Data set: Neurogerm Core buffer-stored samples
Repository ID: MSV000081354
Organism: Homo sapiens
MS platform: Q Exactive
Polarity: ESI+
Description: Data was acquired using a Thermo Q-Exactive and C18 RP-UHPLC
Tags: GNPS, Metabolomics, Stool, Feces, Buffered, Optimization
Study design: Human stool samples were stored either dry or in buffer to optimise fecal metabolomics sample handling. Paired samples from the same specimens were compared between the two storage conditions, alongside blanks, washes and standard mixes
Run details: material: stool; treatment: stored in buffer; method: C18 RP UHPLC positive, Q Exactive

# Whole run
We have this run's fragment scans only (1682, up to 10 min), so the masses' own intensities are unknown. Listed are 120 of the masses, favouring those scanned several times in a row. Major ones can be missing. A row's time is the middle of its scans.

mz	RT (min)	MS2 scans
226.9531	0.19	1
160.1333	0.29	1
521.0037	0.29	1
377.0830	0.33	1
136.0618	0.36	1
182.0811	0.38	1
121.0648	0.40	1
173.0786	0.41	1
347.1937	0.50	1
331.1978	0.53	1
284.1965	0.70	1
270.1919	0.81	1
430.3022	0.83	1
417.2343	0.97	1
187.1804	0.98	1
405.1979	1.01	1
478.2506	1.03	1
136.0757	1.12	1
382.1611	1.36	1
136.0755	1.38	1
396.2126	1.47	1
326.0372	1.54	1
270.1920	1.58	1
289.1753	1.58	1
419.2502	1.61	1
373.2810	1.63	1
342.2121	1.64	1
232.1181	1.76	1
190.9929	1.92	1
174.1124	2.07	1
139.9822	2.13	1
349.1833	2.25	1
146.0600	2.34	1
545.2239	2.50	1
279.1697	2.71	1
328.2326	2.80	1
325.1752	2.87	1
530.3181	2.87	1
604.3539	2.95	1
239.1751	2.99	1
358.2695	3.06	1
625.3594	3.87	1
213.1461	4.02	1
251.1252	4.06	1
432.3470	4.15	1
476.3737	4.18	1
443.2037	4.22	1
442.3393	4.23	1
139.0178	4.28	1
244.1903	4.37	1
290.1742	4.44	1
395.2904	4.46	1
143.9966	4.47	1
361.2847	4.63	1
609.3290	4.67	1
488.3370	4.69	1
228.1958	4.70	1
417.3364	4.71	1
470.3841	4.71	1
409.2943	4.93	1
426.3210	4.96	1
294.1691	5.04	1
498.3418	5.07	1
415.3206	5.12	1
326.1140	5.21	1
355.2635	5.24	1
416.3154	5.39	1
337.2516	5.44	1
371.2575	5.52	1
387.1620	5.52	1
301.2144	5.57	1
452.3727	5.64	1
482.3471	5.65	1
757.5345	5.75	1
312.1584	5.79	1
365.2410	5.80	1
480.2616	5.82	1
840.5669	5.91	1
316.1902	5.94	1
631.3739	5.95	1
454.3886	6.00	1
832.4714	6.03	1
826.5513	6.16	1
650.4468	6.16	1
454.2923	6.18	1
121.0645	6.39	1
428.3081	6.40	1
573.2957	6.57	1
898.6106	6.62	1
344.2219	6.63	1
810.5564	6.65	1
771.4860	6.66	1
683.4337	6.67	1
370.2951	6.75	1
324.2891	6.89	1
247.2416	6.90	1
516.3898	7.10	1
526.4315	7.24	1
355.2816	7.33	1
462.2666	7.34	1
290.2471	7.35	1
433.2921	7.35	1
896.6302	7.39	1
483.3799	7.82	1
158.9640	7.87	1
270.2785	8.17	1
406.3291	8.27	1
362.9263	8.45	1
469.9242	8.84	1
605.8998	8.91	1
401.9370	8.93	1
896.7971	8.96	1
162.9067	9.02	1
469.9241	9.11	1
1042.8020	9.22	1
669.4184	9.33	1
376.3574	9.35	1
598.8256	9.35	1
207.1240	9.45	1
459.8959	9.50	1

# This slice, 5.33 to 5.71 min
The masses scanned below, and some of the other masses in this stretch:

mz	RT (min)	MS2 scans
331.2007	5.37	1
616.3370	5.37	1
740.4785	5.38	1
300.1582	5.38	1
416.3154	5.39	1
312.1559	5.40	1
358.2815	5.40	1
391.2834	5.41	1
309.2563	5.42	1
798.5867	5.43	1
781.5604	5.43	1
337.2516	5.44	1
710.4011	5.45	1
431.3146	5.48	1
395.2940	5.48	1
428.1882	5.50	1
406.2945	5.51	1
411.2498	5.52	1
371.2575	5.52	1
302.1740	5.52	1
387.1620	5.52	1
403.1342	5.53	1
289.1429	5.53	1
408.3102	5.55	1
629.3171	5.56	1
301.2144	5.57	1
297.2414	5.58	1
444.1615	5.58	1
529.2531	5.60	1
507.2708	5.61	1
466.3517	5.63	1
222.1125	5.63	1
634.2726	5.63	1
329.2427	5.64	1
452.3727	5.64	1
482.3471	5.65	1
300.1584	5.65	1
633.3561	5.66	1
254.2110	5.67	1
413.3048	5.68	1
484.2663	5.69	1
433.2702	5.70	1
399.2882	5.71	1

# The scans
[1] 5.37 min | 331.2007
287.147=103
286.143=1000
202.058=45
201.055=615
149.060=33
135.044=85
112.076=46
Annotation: C19H27N2O3+; most likely C19H26N2O3 as [M+H]+. No structure assigned. Estimated probability 0.98. Likely class: Benzodioxoles.
Peaks:
  112.076 C6H10NO+
  135.044 C8H7O2+
  201.055 C12H9O3+
  286.143 C17H20NO3+ (loss of C2H7N)

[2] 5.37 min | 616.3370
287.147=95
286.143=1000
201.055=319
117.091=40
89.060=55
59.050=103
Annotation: Low-mass fragments fit 89.060 C4H9O2+, 59.050 C3H7O+. Candidate ion formulas, none certain: C36H46N3O6+ 0.10.

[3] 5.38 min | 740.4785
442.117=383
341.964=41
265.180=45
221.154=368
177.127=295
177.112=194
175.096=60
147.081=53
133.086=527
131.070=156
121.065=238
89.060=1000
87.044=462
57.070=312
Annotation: C36H70NO14+; most likely C36H66O14 as [M+NH4]+. No structure assigned. Estimated probability 0.93. Likely class: Benzene and substituted derivatives.
Candidates for C36H66O14 [M+NH4]+, with the chance of each:
  CC(C)(C)c1ccc(OCCOCCOCCOCCOCCOCCOCCOCCOCCOCCOCCOCCOCCO)cc1 (in silico) (16%)
  CCCCc1ccc(OCCOCCOCCOCCOCCOCCOCCOCCOCCOCCOCCOCCOCCO)cc1 (7%)
  none of these (77%)
Peaks:
  57.070 C4H9+
  87.044 C4H7O2+
  89.060 C4H9O2+
  121.065 C8H9O+
  131.070 C6H11O3+
  133.086 C6H13O3+
  147.081 C10H11O+
  175.096 C8H15O4+
  177.112 C8H17O4+
  177.127 C12H17O+
  221.154 C14H21O2+
  265.180 C16H25O3+

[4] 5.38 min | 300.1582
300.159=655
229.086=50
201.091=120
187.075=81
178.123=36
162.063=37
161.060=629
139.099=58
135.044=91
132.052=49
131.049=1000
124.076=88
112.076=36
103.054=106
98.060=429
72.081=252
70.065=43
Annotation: C18H22NO3+; most likely C18H21NO3 as [M+H]+. No structure assigned. Estimated probability 0.94. Likely class: Benzodioxoles.
Peaks:
  70.065 C4H8N+
  72.081 C4H10N+
  98.060 C5H8NO+
  103.054 C8H7+
  124.076 C7H10NO+
  131.049 C9H7O+
  135.044 C8H7O2+
  161.060 C10H9O2+
  187.075 C12H11O2+
  201.091 C13H13O2+ (loss of C5H9NO)
  229.086 C14H13O3+ (loss of C4H9N)
  300.159 C18H22NO3+ (precursor)

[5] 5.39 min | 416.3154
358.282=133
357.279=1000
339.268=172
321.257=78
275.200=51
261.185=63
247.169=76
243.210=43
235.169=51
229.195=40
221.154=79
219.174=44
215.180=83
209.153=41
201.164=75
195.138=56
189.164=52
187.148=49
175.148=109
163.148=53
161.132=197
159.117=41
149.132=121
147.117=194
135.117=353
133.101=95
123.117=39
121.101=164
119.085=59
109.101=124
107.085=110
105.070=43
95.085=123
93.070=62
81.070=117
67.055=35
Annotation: Ion formula C26H42NO3+; adduct and structure open. Estimated probability 0.96. Likely class: Steroids and steroid derivatives.
Peaks:
  81.070 C6H9+
  93.070 C7H9+
  95.085 C7H11+
  105.070 C8H9+
  107.085 C8H11+
  109.101 C8H13+
  119.085 C9H11+
  121.101 C9H13+
  133.101 C10H13+
  135.117 C10H15+
  147.117 C11H15+
  149.132 C11H17+
  159.117 C12H15+
  161.132 C12H17+
  163.148 C12H19+
  175.148 C13H19+
  187.148 C14H19+
  189.164 C14H21+
  195.138 C12H19O2+
  201.164 C15H21+
  209.153 C13H21O2+
  215.180 C16H23+
  219.174 C15H23O+
  221.154 C14H21O2+
  229.195 C17H25+
  235.169 C15H23O2+
  243.210 C18H27+
  247.169 C16H23O2+
  261.185 C17H25O2+
  275.200 C18H27O2+
  321.257 C24H33+
  339.268 C24H35O+ (loss of C2H7NO2)
  357.279 C24H37O2+ (loss of C2H5NO)

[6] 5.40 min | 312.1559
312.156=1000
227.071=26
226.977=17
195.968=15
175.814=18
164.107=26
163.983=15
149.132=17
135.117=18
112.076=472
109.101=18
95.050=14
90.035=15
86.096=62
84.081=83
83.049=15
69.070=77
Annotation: Low-mass fragments fit 112.076 C6H10NO+, 86.096 C5H12N+, 84.081 C5H10N+, 69.070 C5H9+. Candidate ion formulas, none certain: C14H22N3O5+ 0.17; C12H27NO6P+ 0.09.

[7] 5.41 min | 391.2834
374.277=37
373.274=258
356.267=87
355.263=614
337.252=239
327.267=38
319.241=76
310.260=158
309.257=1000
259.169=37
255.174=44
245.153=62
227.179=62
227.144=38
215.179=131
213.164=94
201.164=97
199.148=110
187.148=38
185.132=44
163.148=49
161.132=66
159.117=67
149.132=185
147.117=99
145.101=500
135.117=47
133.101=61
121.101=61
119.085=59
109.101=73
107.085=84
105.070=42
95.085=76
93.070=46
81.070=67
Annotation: [M+H]+ of 12-Ketolithocholic acid (C24H38O4); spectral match. CC(CCC(=O)O)C1CCC2C3CCC4CC(O)CCC4(C)C3CC(=O)C12C. Compound class: Lipids and lipid-like molecules / Steroids and steroid derivatives.
Peaks:
  81.070 C6H9+
  93.070 C7H9+
  95.085 C7H11+
  105.070 C8H9+
  107.085 C8H11+
  109.101 C8H13+
  119.085 C9H11+
  121.101 C9H13+
  133.101 C10H13+
  135.117 C10H15+
  145.101 C11H13+
  147.117 C11H15+
  149.132 C11H17+
  159.117 C12H15+
  161.132 C12H17+
  163.148 C12H19+
  185.132 C14H17+
  187.148 C14H19+
  199.148 C15H19+
  201.164 C15H21+
  213.164 C16H21+
  215.179 C16H23+
  227.179 C17H23+
  245.153 C16H21O2+
  259.169 C17H23O2+
  309.257 C23H33+
  319.241 C24H31+
  327.267 C23H35O+ (loss of CH2O2 + H2O)
  337.252 C24H33O+ (loss of 3 H2O)
  355.263 C24H35O2+ (loss of 2 H2O)
  373.274 C24H37O3+ (loss of H2O)

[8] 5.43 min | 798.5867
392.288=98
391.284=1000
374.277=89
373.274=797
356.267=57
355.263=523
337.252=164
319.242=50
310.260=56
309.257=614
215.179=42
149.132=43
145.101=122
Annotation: [2M+NH4]+ of C24H38O4; best candidate, uncertain: 12-Ketolithocholic acid, CC(CCC(=O)O)C1CCC2C3CCC4CC(O)CCC4(C)C3CC(=O)C12C. Estimated probability 0.56. Likely class: Steroids and steroid derivatives. This ion alone may not settle the call.
Peaks:
  145.101 C11H13+
  149.132 C11H17+
  215.179 C16H23+
  309.257 C23H33+
  319.242 C24H31+
  337.252 C24H33O+
  355.263 C24H35O2+
  373.274 C24H37O3+
  391.284 C24H39O4+

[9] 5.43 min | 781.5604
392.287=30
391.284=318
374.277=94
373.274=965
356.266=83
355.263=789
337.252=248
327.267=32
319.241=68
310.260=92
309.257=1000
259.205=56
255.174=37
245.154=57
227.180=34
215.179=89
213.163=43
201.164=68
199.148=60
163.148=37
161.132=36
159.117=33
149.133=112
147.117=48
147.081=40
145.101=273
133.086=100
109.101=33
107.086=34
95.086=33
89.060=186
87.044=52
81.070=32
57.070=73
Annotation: Appears at about the same time as scan 8, and together they fit one molecule, C24H38O4, as [2M+NH4]+ there and [2M+H]+ here. The ion is then C48H77O8+.
Peaks:
  57.070 C4H9+
  87.044 C4H7O2+
  145.101 C11H13+
  147.081 C10H11O+
  147.117 C11H15+
  149.133 C11H17+
  199.148 C15H19+
  201.164 C15H21+
  213.163 C16H21+
  215.179 C16H23+
  245.154 C16H21O2+
  259.205 C18H27O+
  309.257 C23H33+
  319.241 C24H31+
  337.252 C24H33O+
  355.263 C24H35O2+
  373.274 C24H37O3+
  391.284 C24H39O4+

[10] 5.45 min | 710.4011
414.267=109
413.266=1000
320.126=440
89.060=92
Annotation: Low-mass fragments fit 89.060 C4H9O2+. Candidate ion formulas, none certain: C37H61NO10P+ 0.17.

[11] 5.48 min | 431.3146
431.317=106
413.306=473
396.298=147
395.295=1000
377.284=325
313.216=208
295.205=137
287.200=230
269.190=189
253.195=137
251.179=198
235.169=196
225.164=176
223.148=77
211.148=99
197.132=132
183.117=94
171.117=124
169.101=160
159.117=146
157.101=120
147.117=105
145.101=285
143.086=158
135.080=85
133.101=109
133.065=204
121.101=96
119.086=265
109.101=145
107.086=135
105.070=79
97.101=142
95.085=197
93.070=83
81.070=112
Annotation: Ion formula C27H43O4+; adduct and structure open. Estimated probability 1.00. Likely class: Steroids and steroid derivatives.
Peaks:
  81.070 C6H9+
  93.070 C7H9+
  95.085 C7H11+
  97.101 C7H13+
  105.070 C8H9+
  107.086 C8H11+
  109.101 C8H13+
  119.086 C9H11+
  121.101 C9H13+
  133.065 C9H9O+
  133.101 C10H13+
  135.080 C9H11O+
  143.086 C11H11+
  145.101 C11H13+
  147.117 C11H15+
  157.101 C12H13+
  159.117 C12H15+
  169.101 C13H13+
  171.117 C13H15+
  183.117 C14H15+
  197.132 C15H17+
  211.148 C16H19+
  223.148 C17H19+
  225.164 C17H21+
  235.169 C15H23O2+
  253.195 C19H25+
  269.190 C19H25O+
  287.200 C19H27O2+
  313.216 C21H29O2+
  377.284 C27H37O+ (loss of 3 H2O)
  395.295 C27H39O2+ (loss of 2 H2O)
  413.306 C27H41O3+ (loss of H2O)
  431.317 C27H43O4+ (precursor)

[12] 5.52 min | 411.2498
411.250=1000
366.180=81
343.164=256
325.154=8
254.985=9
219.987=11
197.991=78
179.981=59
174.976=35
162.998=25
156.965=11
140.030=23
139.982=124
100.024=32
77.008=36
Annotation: Ion formula C24H36NaO4+; adduct and structure open. This ion alone may not settle the call.

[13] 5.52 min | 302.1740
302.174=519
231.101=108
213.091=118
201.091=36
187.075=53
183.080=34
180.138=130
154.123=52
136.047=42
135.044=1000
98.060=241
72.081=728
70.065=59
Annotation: [M+H]+ of C18H23NO3; best candidate, uncertain: Piperamide-C7:1, O=C(CCCCC=Cc1ccc2c(c1)OCO2)N1CCCC1. Estimated probability 0.58. Likely class: Benzodioxoles.
Candidates for C18H23NO3 [M+H]+, with the chance of each:
  Piperamide-C7:1, O=C(CCCCC=Cc1ccc2c(c1)OCO2)N1CCCC1 (58%)
  CC(=CCC(=O)N1CCCC1)CCc1ccc2c(c1)OCO2 (in silico) (3%)
  none of these (39%)
Peaks:
  70.065 C4H8N+
  72.081 C4H10N+
  98.060 C5H8NO+
  135.044 C8H7O2+
  154.123 C9H16NO+
  180.138 C11H18NO+
  187.075 C12H11O2+
  213.091 C14H13O2+ (loss of C4H11NO)
  231.101 C14H15O3+ (loss of C4H9N)
  302.174 C18H24NO3+ (precursor)

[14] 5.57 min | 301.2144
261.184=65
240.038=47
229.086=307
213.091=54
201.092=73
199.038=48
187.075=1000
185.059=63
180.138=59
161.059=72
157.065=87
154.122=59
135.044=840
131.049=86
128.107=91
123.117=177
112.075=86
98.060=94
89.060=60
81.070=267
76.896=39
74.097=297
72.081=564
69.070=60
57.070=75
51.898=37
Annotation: Best ion formula, uncertain: C18H30NaO2+. This ion alone may not settle the call. Much of the strong signal is not assigned to this ion.

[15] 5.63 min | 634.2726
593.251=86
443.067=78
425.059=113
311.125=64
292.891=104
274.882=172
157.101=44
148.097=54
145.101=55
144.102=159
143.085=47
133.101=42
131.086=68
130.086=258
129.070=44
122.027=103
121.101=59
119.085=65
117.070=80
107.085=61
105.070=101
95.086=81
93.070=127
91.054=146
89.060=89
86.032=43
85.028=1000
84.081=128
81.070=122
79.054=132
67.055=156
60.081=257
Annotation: Low-mass fragments fit 148.097 C6H14NO3+, 145.101 C11H13+, 144.102 C7H14NO2+, 131.086 C10H11+, 130.086 C6H12NO2+, 121.101 C9H13+, 119.085 C9H11+, 117.070 C9H9+, 107.085 C8H11+, 105.070 C8H9+, 95.086 C7H11+, 93.070 C7H9+, 91.054 C7H7+, 89.060 C4H9O2+, 85.028 C4H5O2+, 84.081 C5H10N+, 81.070 C6H9+, 79.054 C6H7+, 67.055 C5H7+, 60.081 C3H10N+.

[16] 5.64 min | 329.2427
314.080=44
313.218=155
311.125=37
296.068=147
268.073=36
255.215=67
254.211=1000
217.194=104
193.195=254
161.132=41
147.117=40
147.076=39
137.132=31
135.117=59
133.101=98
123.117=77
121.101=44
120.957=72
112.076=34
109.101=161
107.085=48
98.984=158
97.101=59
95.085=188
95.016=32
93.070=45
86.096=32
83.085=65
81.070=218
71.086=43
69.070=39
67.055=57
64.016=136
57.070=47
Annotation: Best ion formula, uncertain: C17H33N2O4+. Estimated probability 0.62.
Candidates for C17H32N2O4 [M+H]+, with the chance of each:
  CCCCCCCCCCCC(=O)N(C)CC(=O)NCC(=O)O (in silico) (14%)
  none of these (86%)
Peaks:
  57.070 C4H9+
  67.055 C5H7+
  71.086 C5H11+
  81.070 C6H9+
  83.085 C6H11+
  93.070 C7H9+
  95.085 C7H11+
  97.101 C7H13+
  107.085 C8H11+
  109.101 C8H13+
  121.101 C9H13+
  123.117 C9H15+
  133.101 C10H13+
  135.117 C10H15+
  147.117 C11H15+
  161.132 C12H17+
  193.195 C14H25+
  217.194 C16H25+
  254.211 C15H28NO2+ (loss of C2H5NO2)

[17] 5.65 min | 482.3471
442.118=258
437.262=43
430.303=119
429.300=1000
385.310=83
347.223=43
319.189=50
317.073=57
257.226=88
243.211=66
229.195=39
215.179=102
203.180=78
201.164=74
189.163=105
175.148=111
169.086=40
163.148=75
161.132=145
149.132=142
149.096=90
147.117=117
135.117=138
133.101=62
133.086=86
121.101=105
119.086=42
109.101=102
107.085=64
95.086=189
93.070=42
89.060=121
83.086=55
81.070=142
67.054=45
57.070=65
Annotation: C27H48NO6+; most likely C27H44O6 as [M+NH4]+. No structure assigned. Estimated probability 0.81. Likely class: Steroids and steroid derivatives.
Peaks:
  57.070 C4H9+
  67.054 C5H7+
  81.070 C6H9+
  83.086 C6H11+
  93.070 C7H9+
  95.086 C7H11+
  107.085 C8H11+
  109.101 C8H13+
  119.086 C9H11+
  121.101 C9H13+
  133.101 C10H13+
  135.117 C10H15+
  147.117 C11H15+
  149.096 C10H13O+
  149.132 C11H17+
  161.132 C12H17+
  163.148 C12H19+
  169.086 C9H13O3+
  175.148 C13H19+
  189.163 C14H21+
  201.164 C15H21+
  203.180 C15H23+
  215.179 C16H23+
  243.211 C18H27+
  257.226 C19H29+
  385.310 C26H41O2+
  429.300 C27H41O4+ (loss of 2 H2O + NH3)

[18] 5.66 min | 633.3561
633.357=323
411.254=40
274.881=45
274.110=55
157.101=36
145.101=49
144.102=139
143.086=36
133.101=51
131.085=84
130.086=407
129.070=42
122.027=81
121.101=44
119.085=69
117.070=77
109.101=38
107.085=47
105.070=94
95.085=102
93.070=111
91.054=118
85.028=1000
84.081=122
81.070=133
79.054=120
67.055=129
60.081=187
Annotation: Low-mass fragments fit 144.102 C7H14NO2+, 133.101 C10H13+, 131.085 C10H11+, 130.086 C6H12NO2+, 119.085 C9H11+, 117.070 C9H9+, 105.070 C8H9+, 95.085 C7H11+, 93.070 C7H9+, 91.054 C7H7+, 85.028 C4H5O2+, 84.081 C5H10N+, 81.070 C6H9+, 79.054 C6H7+, 67.055 C5H7+, 60.081 C3H10N+. Candidate ion formulas, none certain: C34H53N2O7S+ 0.29.

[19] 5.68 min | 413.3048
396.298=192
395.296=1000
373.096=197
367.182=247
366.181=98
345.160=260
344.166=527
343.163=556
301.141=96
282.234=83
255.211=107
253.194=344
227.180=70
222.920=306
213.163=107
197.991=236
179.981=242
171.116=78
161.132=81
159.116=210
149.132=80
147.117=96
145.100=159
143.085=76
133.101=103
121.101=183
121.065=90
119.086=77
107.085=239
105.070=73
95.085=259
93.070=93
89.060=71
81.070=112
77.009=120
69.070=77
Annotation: Ion formula C27H41O3+; adduct and structure open.

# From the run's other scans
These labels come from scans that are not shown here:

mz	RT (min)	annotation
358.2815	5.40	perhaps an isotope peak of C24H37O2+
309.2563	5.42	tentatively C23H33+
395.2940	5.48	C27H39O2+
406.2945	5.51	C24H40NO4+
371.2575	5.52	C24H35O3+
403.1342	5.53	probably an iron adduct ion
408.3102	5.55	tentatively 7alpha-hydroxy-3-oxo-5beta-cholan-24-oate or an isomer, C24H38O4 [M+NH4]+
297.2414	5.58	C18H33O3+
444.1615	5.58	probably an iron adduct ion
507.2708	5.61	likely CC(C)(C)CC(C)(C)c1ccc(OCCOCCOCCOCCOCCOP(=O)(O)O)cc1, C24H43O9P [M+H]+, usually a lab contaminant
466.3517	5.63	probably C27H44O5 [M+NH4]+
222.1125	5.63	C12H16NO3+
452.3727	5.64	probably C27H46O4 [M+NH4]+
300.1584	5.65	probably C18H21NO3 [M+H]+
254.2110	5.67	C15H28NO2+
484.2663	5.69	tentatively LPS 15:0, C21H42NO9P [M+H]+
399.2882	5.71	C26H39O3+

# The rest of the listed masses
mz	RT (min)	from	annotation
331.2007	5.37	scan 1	probably C19H26N2O3 [M+H]+
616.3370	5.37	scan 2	no label
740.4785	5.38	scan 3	probably C36H66O14 [M+NH4]+
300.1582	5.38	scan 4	probably C18H21NO3 [M+H]+
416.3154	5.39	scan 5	C26H42NO3+
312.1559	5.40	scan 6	no label
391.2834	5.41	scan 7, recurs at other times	putatively 12-Ketolithocholic acid, C24H38O4 [M+H]+ (perhaps background, or a peak's tail)
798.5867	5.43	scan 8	tentatively 12-Ketolithocholic acid, C24H38O4 [2M+NH4]+
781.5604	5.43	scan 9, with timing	probably [2M+H]+ of the molecule that gives 798.5867 (tentatively 12-Ketolithocholic acid)
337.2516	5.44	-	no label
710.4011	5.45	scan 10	no label
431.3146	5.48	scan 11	C27H43O4+
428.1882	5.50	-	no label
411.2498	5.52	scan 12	probably C24H36NaO4+
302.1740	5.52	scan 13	tentatively Piperamide-C7:1, C18H23NO3 [M+H]+
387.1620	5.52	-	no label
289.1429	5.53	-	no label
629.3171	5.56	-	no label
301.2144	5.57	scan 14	tentatively C18H30NaO2+ (the spectrum may be mixed)
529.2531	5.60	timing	probably [M+Na]+ of the molecule that gives 507.2708 (C24H43O9P), usually a lab contaminant
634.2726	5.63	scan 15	no label
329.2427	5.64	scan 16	tentatively C17H33N2O4+
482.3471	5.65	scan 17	probably C27H44O6 [M+NH4]+
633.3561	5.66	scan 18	no label
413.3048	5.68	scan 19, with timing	probably [M+H-2H2O]+ of the molecule that gives 466.3517 (C27H44O5)
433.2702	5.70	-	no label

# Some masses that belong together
- At 5.43 min, 2 masses probably come from one molecule, tentatively 12-Ketolithocholic acid (C24H38O4): 798.5867 [2M+NH4]+ and 781.5604 [2M+H]+.
- At 5.61 min, 2 masses probably come from one molecule, likely CC(C)(C)CC(C)(C)c1ccc(OCCOCCOCCOCCOCCOP(=O)(O)O)cc1 (C24H43O9P), usually a lab contaminant: 507.2708 [M+H]+ and 529.2531 [M+Na]+.
- At 5.63 min, 2 masses probably come from one molecule, C27H44O5: 466.3517 [M+NH4]+ and 413.3048 [M+H-2H2O]+.